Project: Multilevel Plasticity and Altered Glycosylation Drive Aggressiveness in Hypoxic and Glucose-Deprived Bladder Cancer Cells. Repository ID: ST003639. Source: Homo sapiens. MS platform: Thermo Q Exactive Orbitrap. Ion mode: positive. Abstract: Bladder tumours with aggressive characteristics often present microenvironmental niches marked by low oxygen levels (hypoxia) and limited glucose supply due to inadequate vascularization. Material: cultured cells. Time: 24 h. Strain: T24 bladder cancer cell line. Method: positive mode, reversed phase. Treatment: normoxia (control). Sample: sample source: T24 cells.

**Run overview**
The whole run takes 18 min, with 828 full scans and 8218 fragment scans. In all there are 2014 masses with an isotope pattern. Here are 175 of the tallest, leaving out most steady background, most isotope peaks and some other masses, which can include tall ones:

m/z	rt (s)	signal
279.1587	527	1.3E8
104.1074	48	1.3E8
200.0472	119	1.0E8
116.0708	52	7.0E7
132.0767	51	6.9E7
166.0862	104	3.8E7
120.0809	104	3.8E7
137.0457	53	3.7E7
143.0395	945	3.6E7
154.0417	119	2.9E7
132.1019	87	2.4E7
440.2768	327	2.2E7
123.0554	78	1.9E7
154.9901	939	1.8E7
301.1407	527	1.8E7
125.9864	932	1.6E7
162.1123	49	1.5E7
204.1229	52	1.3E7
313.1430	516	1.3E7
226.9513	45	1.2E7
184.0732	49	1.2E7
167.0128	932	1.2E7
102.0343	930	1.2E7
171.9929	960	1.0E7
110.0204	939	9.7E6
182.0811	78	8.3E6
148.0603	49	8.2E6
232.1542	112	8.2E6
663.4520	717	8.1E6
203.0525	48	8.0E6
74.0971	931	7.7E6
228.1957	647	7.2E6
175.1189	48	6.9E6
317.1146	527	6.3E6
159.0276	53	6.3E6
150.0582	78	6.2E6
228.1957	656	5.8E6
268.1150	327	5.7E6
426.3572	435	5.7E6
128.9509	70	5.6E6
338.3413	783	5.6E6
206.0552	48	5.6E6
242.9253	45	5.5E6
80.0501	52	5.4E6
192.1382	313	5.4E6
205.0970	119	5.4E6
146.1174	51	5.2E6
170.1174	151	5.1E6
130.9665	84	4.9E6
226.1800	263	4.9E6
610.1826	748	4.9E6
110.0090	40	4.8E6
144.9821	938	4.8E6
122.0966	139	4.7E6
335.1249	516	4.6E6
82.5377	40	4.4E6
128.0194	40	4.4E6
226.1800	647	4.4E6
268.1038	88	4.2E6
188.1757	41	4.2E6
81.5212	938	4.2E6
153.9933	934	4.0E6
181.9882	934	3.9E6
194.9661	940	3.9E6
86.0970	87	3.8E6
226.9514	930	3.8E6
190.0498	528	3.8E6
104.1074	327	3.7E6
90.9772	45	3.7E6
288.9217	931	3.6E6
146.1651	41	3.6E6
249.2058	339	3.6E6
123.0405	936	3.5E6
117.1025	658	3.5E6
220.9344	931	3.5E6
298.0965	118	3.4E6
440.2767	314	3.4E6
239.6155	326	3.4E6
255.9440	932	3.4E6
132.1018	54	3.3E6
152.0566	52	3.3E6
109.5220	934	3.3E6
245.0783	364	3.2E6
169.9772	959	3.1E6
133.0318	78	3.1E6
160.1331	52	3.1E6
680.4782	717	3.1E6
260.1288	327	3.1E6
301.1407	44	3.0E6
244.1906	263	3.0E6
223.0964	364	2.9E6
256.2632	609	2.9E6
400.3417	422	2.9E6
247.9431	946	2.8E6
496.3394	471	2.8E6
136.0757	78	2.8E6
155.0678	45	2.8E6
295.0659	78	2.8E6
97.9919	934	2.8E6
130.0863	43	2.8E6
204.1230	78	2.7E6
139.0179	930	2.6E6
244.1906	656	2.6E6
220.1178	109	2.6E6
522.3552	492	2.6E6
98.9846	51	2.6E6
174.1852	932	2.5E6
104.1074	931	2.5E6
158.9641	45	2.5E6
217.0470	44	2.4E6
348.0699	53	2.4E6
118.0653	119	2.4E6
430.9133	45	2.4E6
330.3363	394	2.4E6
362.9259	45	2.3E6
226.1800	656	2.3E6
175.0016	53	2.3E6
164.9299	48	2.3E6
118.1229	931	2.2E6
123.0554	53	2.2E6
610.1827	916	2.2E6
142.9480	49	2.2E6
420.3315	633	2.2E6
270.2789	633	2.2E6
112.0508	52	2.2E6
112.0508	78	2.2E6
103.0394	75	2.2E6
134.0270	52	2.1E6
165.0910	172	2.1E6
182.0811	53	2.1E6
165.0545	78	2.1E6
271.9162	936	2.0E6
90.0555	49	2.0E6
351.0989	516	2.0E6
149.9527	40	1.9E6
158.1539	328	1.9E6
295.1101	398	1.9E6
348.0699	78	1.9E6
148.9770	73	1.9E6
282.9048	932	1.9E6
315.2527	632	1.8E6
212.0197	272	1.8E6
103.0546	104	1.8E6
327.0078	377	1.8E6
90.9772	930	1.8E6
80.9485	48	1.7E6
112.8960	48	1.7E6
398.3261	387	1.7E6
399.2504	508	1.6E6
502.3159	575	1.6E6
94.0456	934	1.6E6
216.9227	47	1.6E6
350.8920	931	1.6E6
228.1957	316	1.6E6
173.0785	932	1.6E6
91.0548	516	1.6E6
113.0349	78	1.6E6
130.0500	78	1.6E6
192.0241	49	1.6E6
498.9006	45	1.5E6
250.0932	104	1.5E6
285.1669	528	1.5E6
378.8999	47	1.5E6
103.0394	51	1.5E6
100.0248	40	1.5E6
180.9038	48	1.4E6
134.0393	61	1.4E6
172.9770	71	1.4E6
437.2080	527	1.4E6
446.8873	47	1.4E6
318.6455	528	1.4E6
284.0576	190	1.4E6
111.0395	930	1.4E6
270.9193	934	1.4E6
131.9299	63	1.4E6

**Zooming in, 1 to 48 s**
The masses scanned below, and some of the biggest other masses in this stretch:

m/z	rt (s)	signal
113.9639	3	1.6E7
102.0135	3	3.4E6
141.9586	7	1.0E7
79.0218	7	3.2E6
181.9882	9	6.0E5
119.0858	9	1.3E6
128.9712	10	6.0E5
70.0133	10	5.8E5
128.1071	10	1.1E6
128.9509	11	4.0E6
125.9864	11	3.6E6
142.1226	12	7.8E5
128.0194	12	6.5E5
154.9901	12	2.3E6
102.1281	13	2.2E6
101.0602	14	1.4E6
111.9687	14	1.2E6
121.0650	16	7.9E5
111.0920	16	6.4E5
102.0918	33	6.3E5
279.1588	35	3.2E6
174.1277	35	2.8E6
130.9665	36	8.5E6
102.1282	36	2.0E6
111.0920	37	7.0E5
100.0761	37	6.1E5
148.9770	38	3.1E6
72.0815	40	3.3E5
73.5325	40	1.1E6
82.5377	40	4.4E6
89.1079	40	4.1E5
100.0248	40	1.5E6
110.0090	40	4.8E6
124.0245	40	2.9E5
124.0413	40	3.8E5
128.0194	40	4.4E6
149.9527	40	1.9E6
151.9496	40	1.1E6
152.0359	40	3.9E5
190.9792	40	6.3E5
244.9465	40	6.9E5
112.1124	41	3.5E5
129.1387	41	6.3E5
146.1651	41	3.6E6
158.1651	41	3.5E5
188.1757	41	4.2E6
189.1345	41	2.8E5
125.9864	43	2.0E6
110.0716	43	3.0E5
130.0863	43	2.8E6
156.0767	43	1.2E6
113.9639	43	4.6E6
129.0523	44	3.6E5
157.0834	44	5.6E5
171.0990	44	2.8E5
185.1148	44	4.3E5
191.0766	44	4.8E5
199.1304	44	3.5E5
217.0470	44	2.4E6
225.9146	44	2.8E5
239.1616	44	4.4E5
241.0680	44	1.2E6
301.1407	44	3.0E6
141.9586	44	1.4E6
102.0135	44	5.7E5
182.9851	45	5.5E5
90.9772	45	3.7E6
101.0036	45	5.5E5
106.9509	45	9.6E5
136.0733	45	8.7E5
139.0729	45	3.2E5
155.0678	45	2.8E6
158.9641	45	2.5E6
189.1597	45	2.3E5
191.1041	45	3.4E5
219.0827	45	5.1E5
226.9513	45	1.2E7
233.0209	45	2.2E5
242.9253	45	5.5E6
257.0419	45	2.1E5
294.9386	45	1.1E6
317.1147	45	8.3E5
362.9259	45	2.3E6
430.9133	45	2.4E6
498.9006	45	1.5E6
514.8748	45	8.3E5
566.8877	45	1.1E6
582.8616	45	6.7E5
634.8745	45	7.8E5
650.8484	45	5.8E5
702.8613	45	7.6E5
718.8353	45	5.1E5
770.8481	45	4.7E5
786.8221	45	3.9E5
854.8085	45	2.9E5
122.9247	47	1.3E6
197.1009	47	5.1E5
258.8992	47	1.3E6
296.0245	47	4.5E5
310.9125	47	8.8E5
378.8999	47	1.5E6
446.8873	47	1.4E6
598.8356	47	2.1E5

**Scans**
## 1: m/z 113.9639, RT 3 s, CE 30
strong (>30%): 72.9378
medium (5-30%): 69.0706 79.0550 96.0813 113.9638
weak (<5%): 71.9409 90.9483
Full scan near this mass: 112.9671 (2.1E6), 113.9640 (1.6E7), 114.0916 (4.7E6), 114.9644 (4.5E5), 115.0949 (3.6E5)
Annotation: Likely iron adduct ion: FeC2H4NO+. This scan alone may not settle the call.

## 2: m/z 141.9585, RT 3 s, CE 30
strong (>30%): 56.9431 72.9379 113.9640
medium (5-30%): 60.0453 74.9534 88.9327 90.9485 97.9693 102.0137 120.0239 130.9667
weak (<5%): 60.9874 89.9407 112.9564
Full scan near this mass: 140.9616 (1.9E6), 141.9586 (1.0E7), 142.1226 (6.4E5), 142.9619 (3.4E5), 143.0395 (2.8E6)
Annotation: Likely inorganic or metal-containing ion.

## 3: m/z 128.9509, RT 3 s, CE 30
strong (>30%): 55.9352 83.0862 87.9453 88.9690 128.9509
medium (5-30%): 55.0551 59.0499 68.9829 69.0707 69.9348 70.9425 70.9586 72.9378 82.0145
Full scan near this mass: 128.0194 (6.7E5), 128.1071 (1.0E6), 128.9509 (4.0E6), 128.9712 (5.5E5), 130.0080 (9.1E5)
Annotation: Likely iron adduct ion: FeC2H3NO2+.

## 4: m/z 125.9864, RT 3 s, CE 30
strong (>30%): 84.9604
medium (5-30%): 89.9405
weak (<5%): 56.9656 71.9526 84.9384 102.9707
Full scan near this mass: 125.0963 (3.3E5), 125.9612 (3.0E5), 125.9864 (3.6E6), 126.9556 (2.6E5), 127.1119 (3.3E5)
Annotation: Likely inorganic or metal-containing ion.

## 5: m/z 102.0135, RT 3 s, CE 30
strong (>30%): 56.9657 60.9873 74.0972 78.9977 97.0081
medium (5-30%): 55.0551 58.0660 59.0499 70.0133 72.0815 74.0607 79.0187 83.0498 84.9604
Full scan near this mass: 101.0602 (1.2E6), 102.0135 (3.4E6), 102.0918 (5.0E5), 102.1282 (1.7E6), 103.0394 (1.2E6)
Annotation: Unknown.

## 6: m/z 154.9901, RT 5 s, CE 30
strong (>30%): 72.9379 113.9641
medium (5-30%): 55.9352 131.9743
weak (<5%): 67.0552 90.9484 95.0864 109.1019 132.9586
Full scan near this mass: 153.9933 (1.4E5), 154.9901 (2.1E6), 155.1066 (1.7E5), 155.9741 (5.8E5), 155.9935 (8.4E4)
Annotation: Likely inorganic or metal-containing ion.

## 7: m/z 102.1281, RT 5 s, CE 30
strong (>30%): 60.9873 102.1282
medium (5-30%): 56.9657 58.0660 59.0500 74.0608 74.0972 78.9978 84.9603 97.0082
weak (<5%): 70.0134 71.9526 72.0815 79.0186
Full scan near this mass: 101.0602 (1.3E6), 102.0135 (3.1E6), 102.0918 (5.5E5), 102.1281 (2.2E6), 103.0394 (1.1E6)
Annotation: Precursor loses C2H4 to 74.0972. By mass alone: 74.0972 C4H12N+, 72.0815 C4H10N+. The spectrum may be mixed.

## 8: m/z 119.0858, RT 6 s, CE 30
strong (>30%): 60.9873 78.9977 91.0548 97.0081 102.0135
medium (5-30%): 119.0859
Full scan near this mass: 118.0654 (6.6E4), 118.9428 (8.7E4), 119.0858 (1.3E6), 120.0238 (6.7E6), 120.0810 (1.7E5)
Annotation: Precursor loses C2H4 to 91.0548. By mass alone: 91.0548 C7H7+.

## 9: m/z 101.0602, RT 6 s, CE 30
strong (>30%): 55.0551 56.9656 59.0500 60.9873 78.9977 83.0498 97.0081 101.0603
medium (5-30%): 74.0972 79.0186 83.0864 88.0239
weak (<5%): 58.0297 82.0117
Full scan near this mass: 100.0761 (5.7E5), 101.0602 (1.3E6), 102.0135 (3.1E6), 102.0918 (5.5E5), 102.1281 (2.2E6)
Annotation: Ion C5H9O2+, likely [M+H]+ of C5H8O2; structure open.

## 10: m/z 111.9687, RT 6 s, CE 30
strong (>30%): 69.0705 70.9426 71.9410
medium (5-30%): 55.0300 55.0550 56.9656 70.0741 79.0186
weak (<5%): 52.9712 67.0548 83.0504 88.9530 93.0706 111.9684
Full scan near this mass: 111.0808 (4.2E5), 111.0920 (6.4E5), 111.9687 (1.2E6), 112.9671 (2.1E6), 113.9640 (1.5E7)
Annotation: No annotation.

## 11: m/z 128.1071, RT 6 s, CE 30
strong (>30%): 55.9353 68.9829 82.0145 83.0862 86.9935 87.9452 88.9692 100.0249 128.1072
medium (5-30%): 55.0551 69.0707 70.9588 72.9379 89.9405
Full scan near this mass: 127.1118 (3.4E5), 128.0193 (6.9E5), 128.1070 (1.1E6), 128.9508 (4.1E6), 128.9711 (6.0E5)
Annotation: Ion formula probably C7H14NO+. This scan alone may not settle the call. Some main peaks are unassigned, so the spectrum may be mixed.

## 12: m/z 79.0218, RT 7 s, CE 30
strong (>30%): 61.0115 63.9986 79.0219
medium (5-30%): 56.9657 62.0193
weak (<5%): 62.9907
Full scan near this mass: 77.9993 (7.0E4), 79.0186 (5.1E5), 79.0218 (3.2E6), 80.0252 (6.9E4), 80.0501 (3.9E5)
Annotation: Ion formula probably C2H7OS+.
Candidates for C2H6OS [M+H]+, with the chance of each:
  Dimethyl sulfoxide, C[S+](C)[O-]: 0.41
  2-Mercaptoethanol, OCCS: 0.04
  other: 0.55
Peak assignments:
  61.0115 C2H5S+ (H2O lost)
  79.0219 precursor

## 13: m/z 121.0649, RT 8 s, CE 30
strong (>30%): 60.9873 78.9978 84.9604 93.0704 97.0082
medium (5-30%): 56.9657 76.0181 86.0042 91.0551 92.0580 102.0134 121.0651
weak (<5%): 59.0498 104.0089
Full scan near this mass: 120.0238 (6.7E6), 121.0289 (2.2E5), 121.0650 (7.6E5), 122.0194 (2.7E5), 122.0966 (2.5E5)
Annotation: Ion formula probably C8H9O+. This spectrum alone may not be enough to confirm it. Some main peaks are unassigned, so the spectrum may be mixed.

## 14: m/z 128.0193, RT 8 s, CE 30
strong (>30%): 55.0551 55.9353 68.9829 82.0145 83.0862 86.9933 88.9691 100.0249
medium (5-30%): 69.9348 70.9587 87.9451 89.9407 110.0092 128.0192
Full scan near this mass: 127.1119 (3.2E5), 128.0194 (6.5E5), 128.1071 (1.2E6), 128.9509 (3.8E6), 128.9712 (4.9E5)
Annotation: Precursor loses CO to 100.0249, CH2O2 to 82.0145. The spectrum may be mixed.

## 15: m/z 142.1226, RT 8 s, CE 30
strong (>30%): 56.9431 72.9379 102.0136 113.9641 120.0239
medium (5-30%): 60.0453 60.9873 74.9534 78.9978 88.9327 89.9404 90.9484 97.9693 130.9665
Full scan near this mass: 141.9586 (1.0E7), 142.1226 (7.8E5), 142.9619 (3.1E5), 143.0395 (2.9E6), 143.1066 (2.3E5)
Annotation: Ion formula probably C8H16NO+. This spectrum alone may not be enough to confirm it. Some main peaks are unassigned, so the spectrum may be mixed. The spectrum may be mixed.

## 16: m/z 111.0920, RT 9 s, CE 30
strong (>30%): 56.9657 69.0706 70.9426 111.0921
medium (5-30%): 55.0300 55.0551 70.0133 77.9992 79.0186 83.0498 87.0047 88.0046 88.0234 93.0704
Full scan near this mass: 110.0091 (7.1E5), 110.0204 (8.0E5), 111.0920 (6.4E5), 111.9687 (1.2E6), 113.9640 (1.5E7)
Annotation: Ion formula probably C6H11N2+. This spectrum alone may not be enough to confirm it. The spectrum may be mixed.

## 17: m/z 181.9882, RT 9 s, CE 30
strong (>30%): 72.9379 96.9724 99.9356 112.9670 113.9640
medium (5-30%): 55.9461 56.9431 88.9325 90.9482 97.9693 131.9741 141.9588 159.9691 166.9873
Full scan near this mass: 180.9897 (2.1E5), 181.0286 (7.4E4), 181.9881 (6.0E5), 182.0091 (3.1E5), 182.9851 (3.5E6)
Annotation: Likely inorganic or metal-containing ion.

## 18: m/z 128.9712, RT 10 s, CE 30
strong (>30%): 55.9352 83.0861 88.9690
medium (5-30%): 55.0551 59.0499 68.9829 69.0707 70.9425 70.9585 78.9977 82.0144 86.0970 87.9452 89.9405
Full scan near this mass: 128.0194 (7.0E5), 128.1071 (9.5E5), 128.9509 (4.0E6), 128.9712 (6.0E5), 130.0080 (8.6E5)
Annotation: Unknown. The spectrum may be mixed.

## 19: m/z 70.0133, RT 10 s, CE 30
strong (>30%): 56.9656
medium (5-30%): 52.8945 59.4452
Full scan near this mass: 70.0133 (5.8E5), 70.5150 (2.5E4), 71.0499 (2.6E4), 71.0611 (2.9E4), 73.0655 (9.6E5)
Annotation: Likely inorganic or metal-containing ion. This scan alone may not settle the call.

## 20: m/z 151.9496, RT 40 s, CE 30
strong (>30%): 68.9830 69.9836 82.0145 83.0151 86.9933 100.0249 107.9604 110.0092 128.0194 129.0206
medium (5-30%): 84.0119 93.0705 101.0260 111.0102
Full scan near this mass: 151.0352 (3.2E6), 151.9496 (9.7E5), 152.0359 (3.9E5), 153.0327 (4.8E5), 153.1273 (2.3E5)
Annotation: Precursor loses CO2 to 107.9604.

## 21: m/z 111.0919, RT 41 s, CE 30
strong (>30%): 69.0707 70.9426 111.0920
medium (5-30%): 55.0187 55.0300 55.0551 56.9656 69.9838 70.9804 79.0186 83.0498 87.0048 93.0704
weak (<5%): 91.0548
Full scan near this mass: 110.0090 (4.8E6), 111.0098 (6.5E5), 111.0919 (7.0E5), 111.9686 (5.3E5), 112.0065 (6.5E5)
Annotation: By mass alone: 69.0707 C5H9+, 55.0551 C4H7+. The spectrum may be mixed.

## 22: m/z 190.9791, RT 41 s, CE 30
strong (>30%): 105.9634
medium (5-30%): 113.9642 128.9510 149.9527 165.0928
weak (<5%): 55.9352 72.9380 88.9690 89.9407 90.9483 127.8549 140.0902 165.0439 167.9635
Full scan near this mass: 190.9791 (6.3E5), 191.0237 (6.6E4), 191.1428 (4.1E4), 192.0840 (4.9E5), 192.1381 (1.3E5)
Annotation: Likely inorganic or metal-containing ion.

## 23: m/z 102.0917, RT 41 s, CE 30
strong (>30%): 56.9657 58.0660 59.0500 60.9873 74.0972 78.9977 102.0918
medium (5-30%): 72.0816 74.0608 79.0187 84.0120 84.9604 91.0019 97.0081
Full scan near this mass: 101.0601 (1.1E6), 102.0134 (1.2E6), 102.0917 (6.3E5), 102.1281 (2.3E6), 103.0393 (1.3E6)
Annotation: Ion formula probably C5H12NO+. Another ion of the same compound would help confirm this. The spectrum may be mixed.
Peak assignments:
  58.0660 C3H8N+ (C2H4O lost)
  59.0500 C3H7O+ (C2H5N lost)
  72.0816 C4H10N+ (CH2O lost)
  74.0608 C3H8NO+ (C2H4 lost)
  74.0972 C4H12N+ (CO lost)
  102.0918 precursor

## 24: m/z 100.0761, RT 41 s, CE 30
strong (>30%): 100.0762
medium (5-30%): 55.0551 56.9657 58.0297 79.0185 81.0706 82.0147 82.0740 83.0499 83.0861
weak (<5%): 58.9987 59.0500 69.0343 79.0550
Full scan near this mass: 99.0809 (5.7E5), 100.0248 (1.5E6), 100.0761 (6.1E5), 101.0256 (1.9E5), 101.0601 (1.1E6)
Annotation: Ion formula C5H10NO+; adduct and structure open. Possibly formed in the source. The spectrum may be mixed.

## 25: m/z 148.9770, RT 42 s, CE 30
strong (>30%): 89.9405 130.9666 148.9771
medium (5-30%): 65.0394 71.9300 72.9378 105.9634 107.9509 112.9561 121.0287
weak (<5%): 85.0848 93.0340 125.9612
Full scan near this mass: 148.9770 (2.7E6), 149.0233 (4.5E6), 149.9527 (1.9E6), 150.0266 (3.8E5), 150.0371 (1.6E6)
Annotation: Likely inorganic or metal-containing ion. The spectrum may be mixed.

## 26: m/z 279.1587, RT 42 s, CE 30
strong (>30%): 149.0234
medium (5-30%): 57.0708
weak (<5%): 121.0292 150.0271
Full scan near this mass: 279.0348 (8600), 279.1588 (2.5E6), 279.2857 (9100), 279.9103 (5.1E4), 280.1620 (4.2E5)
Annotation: [M+H]+ of C16H22O4; a weak lead is Dibutyl phthalate, CCCCOC(=O)c1ccccc1C(=O)OCCCC or something close to it. Likely class: Benzene and substituted derivatives.
Peak assignments:
  57.0708 C4H9+
  149.0234 C8H5O3+

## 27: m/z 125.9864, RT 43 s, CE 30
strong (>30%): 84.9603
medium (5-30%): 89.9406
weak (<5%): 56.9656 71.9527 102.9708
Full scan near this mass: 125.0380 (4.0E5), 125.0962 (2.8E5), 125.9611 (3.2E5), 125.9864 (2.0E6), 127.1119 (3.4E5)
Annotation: Likely inorganic or metal-containing ion.

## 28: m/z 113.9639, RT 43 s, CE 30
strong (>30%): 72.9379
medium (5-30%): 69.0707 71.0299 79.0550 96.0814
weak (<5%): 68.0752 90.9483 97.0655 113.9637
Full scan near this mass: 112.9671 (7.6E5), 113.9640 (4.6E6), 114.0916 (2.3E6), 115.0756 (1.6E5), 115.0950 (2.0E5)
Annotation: Likely iron adduct ion: FeC2H4NO+. This scan alone may not settle the call.

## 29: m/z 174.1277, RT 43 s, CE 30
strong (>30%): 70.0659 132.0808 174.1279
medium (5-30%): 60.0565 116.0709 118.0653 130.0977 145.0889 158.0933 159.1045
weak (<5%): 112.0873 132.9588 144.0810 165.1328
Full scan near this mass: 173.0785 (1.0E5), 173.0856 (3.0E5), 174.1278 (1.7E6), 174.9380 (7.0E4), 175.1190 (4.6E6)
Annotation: Tentatively 2,2,4-Trimethyl-1,2-dihydroquinoline, CC1=CC(C)(C)Nc2ccccc21 (C12H15N, [M+H]+).
Candidates for C12H15N [M+H]+, with the chance of each:
  2,2,4-Trimethyl-1,2-dihydroquinoline, CC1=CC(C)(C)Nc2ccccc21: 0.63
  other: 0.37
Peak assignments:
  70.0659 C4H8N+
  118.0653 C8H8N+ (C4H8 lost)
  132.0808 C9H10N+ (C3H6 lost)
  159.1045 C11H13N+•
  174.1279 precursor

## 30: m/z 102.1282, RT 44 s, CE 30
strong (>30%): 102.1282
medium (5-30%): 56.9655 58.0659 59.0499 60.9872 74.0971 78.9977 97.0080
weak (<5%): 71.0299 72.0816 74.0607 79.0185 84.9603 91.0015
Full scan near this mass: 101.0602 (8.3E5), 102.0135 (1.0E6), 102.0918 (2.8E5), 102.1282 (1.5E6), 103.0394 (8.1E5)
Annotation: Ion C6H16N+, likely [M+H]+ of C6H15N; structure open. The spectrum may be mixed.

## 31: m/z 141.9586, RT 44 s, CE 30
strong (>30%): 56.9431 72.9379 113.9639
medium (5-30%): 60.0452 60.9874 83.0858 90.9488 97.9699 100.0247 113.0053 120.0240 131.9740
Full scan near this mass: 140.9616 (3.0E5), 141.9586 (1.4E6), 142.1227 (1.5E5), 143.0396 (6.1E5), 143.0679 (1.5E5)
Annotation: Likely inorganic or metal-containing ion.

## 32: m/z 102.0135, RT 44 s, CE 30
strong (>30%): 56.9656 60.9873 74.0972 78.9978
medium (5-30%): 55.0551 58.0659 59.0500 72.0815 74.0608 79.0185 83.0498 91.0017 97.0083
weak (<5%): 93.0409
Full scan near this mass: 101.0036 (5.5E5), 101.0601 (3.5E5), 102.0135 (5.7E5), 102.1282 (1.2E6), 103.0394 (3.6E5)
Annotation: Unassigned. The spectrum may be mixed.

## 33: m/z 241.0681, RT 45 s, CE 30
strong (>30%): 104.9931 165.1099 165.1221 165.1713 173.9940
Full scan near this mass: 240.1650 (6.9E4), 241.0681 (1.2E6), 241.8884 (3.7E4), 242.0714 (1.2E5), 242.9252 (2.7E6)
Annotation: Ion formula probably C9H14NaO6+. Some main peaks are unassigned, so the spectrum may be mixed.

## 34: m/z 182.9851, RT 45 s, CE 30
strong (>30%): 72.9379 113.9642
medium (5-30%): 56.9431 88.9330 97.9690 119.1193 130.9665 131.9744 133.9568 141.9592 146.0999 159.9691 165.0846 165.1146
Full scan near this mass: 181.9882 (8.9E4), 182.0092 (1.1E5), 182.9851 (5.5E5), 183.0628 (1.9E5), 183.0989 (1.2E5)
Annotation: Likely inorganic or metal-containing ion.

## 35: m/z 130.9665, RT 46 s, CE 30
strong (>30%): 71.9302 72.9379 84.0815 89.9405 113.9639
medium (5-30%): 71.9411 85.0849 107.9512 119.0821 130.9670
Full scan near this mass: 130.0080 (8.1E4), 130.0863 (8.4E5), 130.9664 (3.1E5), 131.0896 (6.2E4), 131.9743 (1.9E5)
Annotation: Likely iron adduct ion: FeC2H5NO2+.

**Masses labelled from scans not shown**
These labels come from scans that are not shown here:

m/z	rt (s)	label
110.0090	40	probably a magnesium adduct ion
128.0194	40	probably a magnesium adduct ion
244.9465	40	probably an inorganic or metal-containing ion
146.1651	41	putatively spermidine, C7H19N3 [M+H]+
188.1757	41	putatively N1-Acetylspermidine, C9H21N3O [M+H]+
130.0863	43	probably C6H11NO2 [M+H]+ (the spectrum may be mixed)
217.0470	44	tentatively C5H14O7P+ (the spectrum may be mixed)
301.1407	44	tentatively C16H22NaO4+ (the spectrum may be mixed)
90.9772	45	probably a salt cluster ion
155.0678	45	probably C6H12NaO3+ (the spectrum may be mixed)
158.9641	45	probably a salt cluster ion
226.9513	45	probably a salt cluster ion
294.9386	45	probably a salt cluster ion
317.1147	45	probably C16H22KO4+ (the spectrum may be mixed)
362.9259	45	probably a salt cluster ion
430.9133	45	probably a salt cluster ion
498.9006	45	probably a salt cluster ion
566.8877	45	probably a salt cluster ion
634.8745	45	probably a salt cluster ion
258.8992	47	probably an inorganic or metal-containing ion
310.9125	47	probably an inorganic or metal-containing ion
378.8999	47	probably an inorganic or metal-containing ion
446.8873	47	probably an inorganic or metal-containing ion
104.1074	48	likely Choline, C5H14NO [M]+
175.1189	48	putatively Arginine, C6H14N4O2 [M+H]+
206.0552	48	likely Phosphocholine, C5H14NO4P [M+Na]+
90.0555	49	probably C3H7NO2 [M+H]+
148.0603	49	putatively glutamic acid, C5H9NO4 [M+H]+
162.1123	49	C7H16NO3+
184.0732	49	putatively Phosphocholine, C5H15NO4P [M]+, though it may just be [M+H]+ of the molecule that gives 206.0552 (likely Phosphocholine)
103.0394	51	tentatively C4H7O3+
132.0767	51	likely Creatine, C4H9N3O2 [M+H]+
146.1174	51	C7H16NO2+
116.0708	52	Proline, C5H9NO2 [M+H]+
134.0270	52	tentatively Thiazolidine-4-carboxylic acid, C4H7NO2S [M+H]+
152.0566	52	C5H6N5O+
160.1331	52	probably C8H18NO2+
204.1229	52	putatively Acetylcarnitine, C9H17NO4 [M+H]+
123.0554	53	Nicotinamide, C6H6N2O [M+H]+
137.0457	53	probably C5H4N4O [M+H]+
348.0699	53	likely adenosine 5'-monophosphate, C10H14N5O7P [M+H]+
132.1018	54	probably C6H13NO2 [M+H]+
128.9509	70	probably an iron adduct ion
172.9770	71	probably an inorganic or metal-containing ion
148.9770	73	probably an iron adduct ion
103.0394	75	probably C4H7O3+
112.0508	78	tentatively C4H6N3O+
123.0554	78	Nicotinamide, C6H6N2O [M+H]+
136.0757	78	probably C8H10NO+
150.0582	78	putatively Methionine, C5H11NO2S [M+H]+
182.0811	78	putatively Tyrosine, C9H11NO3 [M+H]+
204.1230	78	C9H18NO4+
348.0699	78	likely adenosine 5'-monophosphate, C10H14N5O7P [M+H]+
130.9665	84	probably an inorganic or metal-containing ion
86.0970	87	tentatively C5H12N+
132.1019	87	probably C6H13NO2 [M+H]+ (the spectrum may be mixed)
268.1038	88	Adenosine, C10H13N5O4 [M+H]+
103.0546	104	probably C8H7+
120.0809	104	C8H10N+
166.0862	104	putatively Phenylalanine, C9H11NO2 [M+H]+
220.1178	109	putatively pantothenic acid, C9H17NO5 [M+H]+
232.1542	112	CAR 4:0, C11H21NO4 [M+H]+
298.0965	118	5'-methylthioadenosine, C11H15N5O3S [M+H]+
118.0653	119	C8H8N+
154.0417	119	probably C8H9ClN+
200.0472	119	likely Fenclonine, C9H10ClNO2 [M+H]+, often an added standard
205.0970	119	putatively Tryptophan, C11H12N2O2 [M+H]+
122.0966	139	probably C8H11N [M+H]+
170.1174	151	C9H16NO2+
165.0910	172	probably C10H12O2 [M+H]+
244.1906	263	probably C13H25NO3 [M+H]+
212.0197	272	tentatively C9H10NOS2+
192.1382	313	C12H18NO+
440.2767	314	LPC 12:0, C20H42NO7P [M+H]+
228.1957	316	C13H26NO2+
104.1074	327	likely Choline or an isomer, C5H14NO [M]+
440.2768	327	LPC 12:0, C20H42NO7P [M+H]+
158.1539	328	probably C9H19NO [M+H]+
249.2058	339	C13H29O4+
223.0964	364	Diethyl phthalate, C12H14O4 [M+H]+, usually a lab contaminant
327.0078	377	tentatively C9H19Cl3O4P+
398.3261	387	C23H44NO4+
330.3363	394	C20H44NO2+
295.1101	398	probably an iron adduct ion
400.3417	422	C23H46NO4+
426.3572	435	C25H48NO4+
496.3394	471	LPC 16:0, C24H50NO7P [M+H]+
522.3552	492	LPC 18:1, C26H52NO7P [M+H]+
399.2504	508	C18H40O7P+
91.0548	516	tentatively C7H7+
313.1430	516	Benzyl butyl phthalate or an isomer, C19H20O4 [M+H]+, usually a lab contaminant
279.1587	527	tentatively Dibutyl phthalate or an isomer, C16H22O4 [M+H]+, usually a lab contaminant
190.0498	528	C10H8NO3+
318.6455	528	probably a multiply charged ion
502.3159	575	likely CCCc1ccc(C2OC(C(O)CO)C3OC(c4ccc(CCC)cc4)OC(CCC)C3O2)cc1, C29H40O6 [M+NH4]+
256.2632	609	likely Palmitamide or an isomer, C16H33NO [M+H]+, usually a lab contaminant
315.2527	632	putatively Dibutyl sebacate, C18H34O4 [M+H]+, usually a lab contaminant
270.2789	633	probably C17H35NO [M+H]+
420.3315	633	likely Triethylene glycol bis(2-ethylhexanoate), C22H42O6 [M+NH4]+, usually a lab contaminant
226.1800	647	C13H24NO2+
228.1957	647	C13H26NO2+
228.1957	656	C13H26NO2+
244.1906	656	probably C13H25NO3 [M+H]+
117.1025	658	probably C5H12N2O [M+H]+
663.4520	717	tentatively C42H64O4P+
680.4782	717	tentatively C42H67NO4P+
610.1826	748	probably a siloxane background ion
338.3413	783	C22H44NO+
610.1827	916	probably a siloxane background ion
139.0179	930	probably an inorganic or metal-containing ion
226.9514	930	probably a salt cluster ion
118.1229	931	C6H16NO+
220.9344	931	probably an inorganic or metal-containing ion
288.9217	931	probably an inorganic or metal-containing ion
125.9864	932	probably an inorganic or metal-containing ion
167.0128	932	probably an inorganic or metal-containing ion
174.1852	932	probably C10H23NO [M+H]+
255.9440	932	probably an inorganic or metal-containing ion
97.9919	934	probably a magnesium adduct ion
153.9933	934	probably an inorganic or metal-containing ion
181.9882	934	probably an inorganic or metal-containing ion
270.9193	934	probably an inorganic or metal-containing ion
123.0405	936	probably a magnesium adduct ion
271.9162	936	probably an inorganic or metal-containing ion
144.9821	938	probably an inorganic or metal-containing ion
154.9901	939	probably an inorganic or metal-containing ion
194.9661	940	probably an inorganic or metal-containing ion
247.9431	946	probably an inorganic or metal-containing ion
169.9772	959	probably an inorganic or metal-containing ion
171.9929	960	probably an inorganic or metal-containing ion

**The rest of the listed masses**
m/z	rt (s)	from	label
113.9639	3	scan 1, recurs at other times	probably an iron adduct ion (perhaps background, or a peak's tail)
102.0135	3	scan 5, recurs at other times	no label (perhaps background, or a peak's tail)
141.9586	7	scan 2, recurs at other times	probably an inorganic or metal-containing ion (perhaps background, or a peak's tail)
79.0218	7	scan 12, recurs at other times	tentatively C2H7OS+ (perhaps background, or a peak's tail)
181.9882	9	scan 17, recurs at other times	probably an inorganic or metal-containing ion (perhaps background, or a peak's tail)
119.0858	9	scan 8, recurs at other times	no label (perhaps background, or a peak's tail)
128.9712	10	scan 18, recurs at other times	no label (perhaps background, or a peak's tail)
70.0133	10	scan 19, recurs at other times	probably an inorganic or metal-containing ion (perhaps background, or a peak's tail)
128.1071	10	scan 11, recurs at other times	tentatively C7H14NO+ (the spectrum may be mixed) (perhaps background, or a peak's tail)
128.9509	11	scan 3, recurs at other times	probably an iron adduct ion (perhaps background, or a peak's tail)
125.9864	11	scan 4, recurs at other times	probably an inorganic or metal-containing ion (perhaps background, or a peak's tail)
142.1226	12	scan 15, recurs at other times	tentatively C8H16NO+ (the spectrum may be mixed) (perhaps background, or a peak's tail)
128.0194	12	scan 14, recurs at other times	no label (perhaps background, or a peak's tail)
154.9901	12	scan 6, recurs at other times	probably an inorganic or metal-containing ion (perhaps background, or a peak's tail)
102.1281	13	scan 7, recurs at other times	no label (perhaps background, or a peak's tail)
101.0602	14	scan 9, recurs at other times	probably C5H8O2 [M+H]+ (perhaps background, or a peak's tail)
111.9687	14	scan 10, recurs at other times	no label (perhaps background, or a peak's tail)
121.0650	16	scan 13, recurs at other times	tentatively C8H9O+ (the spectrum may be mixed) (perhaps background, or a peak's tail)
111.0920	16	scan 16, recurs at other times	tentatively C6H11N2+ (the spectrum may be mixed) (perhaps background, or a peak's tail)
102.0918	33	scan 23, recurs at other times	tentatively C5H12NO+ (the spectrum may be mixed) (perhaps background, or a peak's tail)
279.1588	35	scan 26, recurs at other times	tentatively Dibutyl phthalate or an isomer, C16H22O4 [M+H]+, usually a lab contaminant (perhaps background, or a peak's tail)
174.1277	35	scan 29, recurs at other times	tentatively 2,2,4-Trimethyl-1,2-dihydroquinoline, C12H15N [M+H]+, usually a lab contaminant (perhaps background, or a peak's tail)
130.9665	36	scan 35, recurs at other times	probably an iron adduct ion (perhaps background, or a peak's tail)
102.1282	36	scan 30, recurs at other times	probably C6H15N [M+H]+ (the spectrum may be mixed) (perhaps background, or a peak's tail)
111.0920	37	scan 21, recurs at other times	no label (perhaps background, or a peak's tail)
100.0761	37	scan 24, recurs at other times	probably C5H10NO+ (the spectrum may be mixed) (perhaps background, or a peak's tail)
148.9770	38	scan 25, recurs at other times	probably an inorganic or metal-containing ion (perhaps background, or a peak's tail)
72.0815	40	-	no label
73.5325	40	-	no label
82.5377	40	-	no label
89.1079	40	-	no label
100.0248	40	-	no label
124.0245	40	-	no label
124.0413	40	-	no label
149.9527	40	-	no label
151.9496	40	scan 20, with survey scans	probably an isotope peak of 149.9527
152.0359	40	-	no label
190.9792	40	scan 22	probably an inorganic or metal-containing ion
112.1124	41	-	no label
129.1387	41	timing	probably [M+H-NH3]+ of the molecule that gives 146.1651 (putatively spermidine)
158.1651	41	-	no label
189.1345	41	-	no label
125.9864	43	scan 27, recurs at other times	probably an inorganic or metal-containing ion (perhaps background, or a peak's tail)
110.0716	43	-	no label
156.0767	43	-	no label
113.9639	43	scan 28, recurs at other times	probably an iron adduct ion (perhaps background, or a peak's tail)
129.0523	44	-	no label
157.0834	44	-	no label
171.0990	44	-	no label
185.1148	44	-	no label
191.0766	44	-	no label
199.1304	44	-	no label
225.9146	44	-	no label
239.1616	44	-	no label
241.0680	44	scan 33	tentatively C9H14NaO6+ (the spectrum may be mixed)
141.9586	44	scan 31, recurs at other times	probably an inorganic or metal-containing ion (perhaps background, or a peak's tail)
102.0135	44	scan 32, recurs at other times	no label (perhaps background, or a peak's tail)
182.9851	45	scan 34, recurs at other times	probably an inorganic or metal-containing ion (perhaps background, or a peak's tail)
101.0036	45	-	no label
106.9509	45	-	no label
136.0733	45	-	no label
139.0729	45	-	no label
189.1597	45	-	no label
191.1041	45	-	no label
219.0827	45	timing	probably [M+2Na-H]+ of the molecule that gives 175.1189 (putatively Arginine)
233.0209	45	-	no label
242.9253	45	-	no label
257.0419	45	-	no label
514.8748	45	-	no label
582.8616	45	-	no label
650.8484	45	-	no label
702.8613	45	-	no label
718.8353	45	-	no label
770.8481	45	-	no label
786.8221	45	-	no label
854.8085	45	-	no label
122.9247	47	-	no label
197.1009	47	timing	probably [M+Na]+ of the molecule that gives 175.1189 (putatively Arginine)
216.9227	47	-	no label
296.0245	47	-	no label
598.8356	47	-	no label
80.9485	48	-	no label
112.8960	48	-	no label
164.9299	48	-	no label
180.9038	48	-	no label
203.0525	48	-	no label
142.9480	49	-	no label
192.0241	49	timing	probably [M+2Na-H]+ of the molecule that gives 148.0603 (putatively glutamic acid)
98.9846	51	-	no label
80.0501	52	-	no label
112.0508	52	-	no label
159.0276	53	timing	probably [M+Na]+ of the molecule that gives 137.0457 (C5H4N4O)
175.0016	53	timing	probably [M+K]+ of the molecule that gives 137.0457 (C5H4N4O)
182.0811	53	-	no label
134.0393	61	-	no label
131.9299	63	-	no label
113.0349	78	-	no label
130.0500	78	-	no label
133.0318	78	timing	probably [M+H-NH3]+ of the molecule that gives 150.0582 (putatively Methionine)
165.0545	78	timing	probably [M+H-NH3]+ of the molecule that gives 182.0811 (putatively Tyrosine)
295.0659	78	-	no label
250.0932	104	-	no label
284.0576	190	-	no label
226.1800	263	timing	probably [M+H-H2O]+ of the molecule that gives 244.1906 (C13H25NO3)
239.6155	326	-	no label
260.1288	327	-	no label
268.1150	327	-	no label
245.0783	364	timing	probably [M+Na]+ of the molecule that gives 223.0964 (Diethyl phthalate), usually a lab contaminant
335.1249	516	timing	probably [M+Na]+ of the molecule that gives 313.1430 (Benzyl butyl phthalate or an isomer), usually a lab contaminant
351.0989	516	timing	probably [M+K]+ of the molecule that gives 313.1430 (Benzyl butyl phthalate or an isomer), usually a lab contaminant
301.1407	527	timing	probably [M+Na]+ of the molecule that gives 279.1587 (tentatively Dibutyl phthalate or an isomer), usually a lab contaminant
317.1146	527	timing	probably [M+K]+ of the molecule that gives 279.1587 (tentatively Dibutyl phthalate or an isomer), usually a lab contaminant
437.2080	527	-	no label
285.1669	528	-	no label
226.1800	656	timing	probably [M+H-H2O]+ of the molecule that gives 244.1906 (C13H25NO3)
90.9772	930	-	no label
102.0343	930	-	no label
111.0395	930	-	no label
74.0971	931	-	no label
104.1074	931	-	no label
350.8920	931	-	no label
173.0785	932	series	probably an ethoxylated polymer, in a series 44.026 Da apart in neutral mass
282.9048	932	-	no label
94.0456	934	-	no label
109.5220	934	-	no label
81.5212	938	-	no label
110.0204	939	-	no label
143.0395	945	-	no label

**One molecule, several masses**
- At 41 s, 2 masses probably come from one molecule, putatively spermidine (C7H19N3): 146.1651 [M+H]+ and 129.1387 [M+H-NH3]+.
- At 48 s, 3 masses probably come from one molecule, putatively Arginine (C6H14N4O2): 175.1189 [M+H]+, 197.1009 [M+Na]+ and 219.0827 [M+2Na-H]+.
- At 49 s, 2 masses probably come from one molecule, putatively glutamic acid (C5H9NO4): 148.0603 [M+H]+ and 192.0241 [M+2Na-H]+.
- At 53 s, 3 masses probably come from one molecule, C5H4N4O: 137.0457 [M+H]+, 159.0276 [M+Na]+ and 175.0016 [M+K]+.
- At 78 s, 2 masses probably come from one molecule, putatively Tyrosine (C9H11NO3): 182.0811 [M+H]+ and 165.0545 [M+H-NH3]+.
- At 78 s, 2 masses probably come from one molecule, putatively Methionine (C5H11NO2S): 150.0582 [M+H]+ and 133.0318 [M+H-NH3]+.
- At 263 s, 2 masses probably come from one molecule, C13H25NO3: 244.1906 [M+H]+ and 226.1800 [M+H-H2O]+.
- At 364 s, 2 masses probably come from one molecule, Diethyl phthalate (C12H14O4), usually a lab contaminant: 223.0964 [M+H]+ and 245.0783 [M+Na]+.
- At 516 s, 3 masses probably come from one molecule, Benzyl butyl phthalate or an isomer (C19H20O4), usually a lab contaminant: 313.1430 [M+H]+, 335.1249 [M+Na]+ and 351.0989 [M+K]+.
- At 527 s, 3 masses probably come from one molecule, tentatively Dibutyl phthalate or an isomer (C16H22O4), usually a lab contaminant: 279.1587 [M+H]+, 301.1407 [M+Na]+ and 317.1146 [M+K]+.
- At 656 s, 2 masses probably come from one molecule, C13H25NO3: 244.1906 [M+H]+ and 226.1800 [M+H-H2O]+.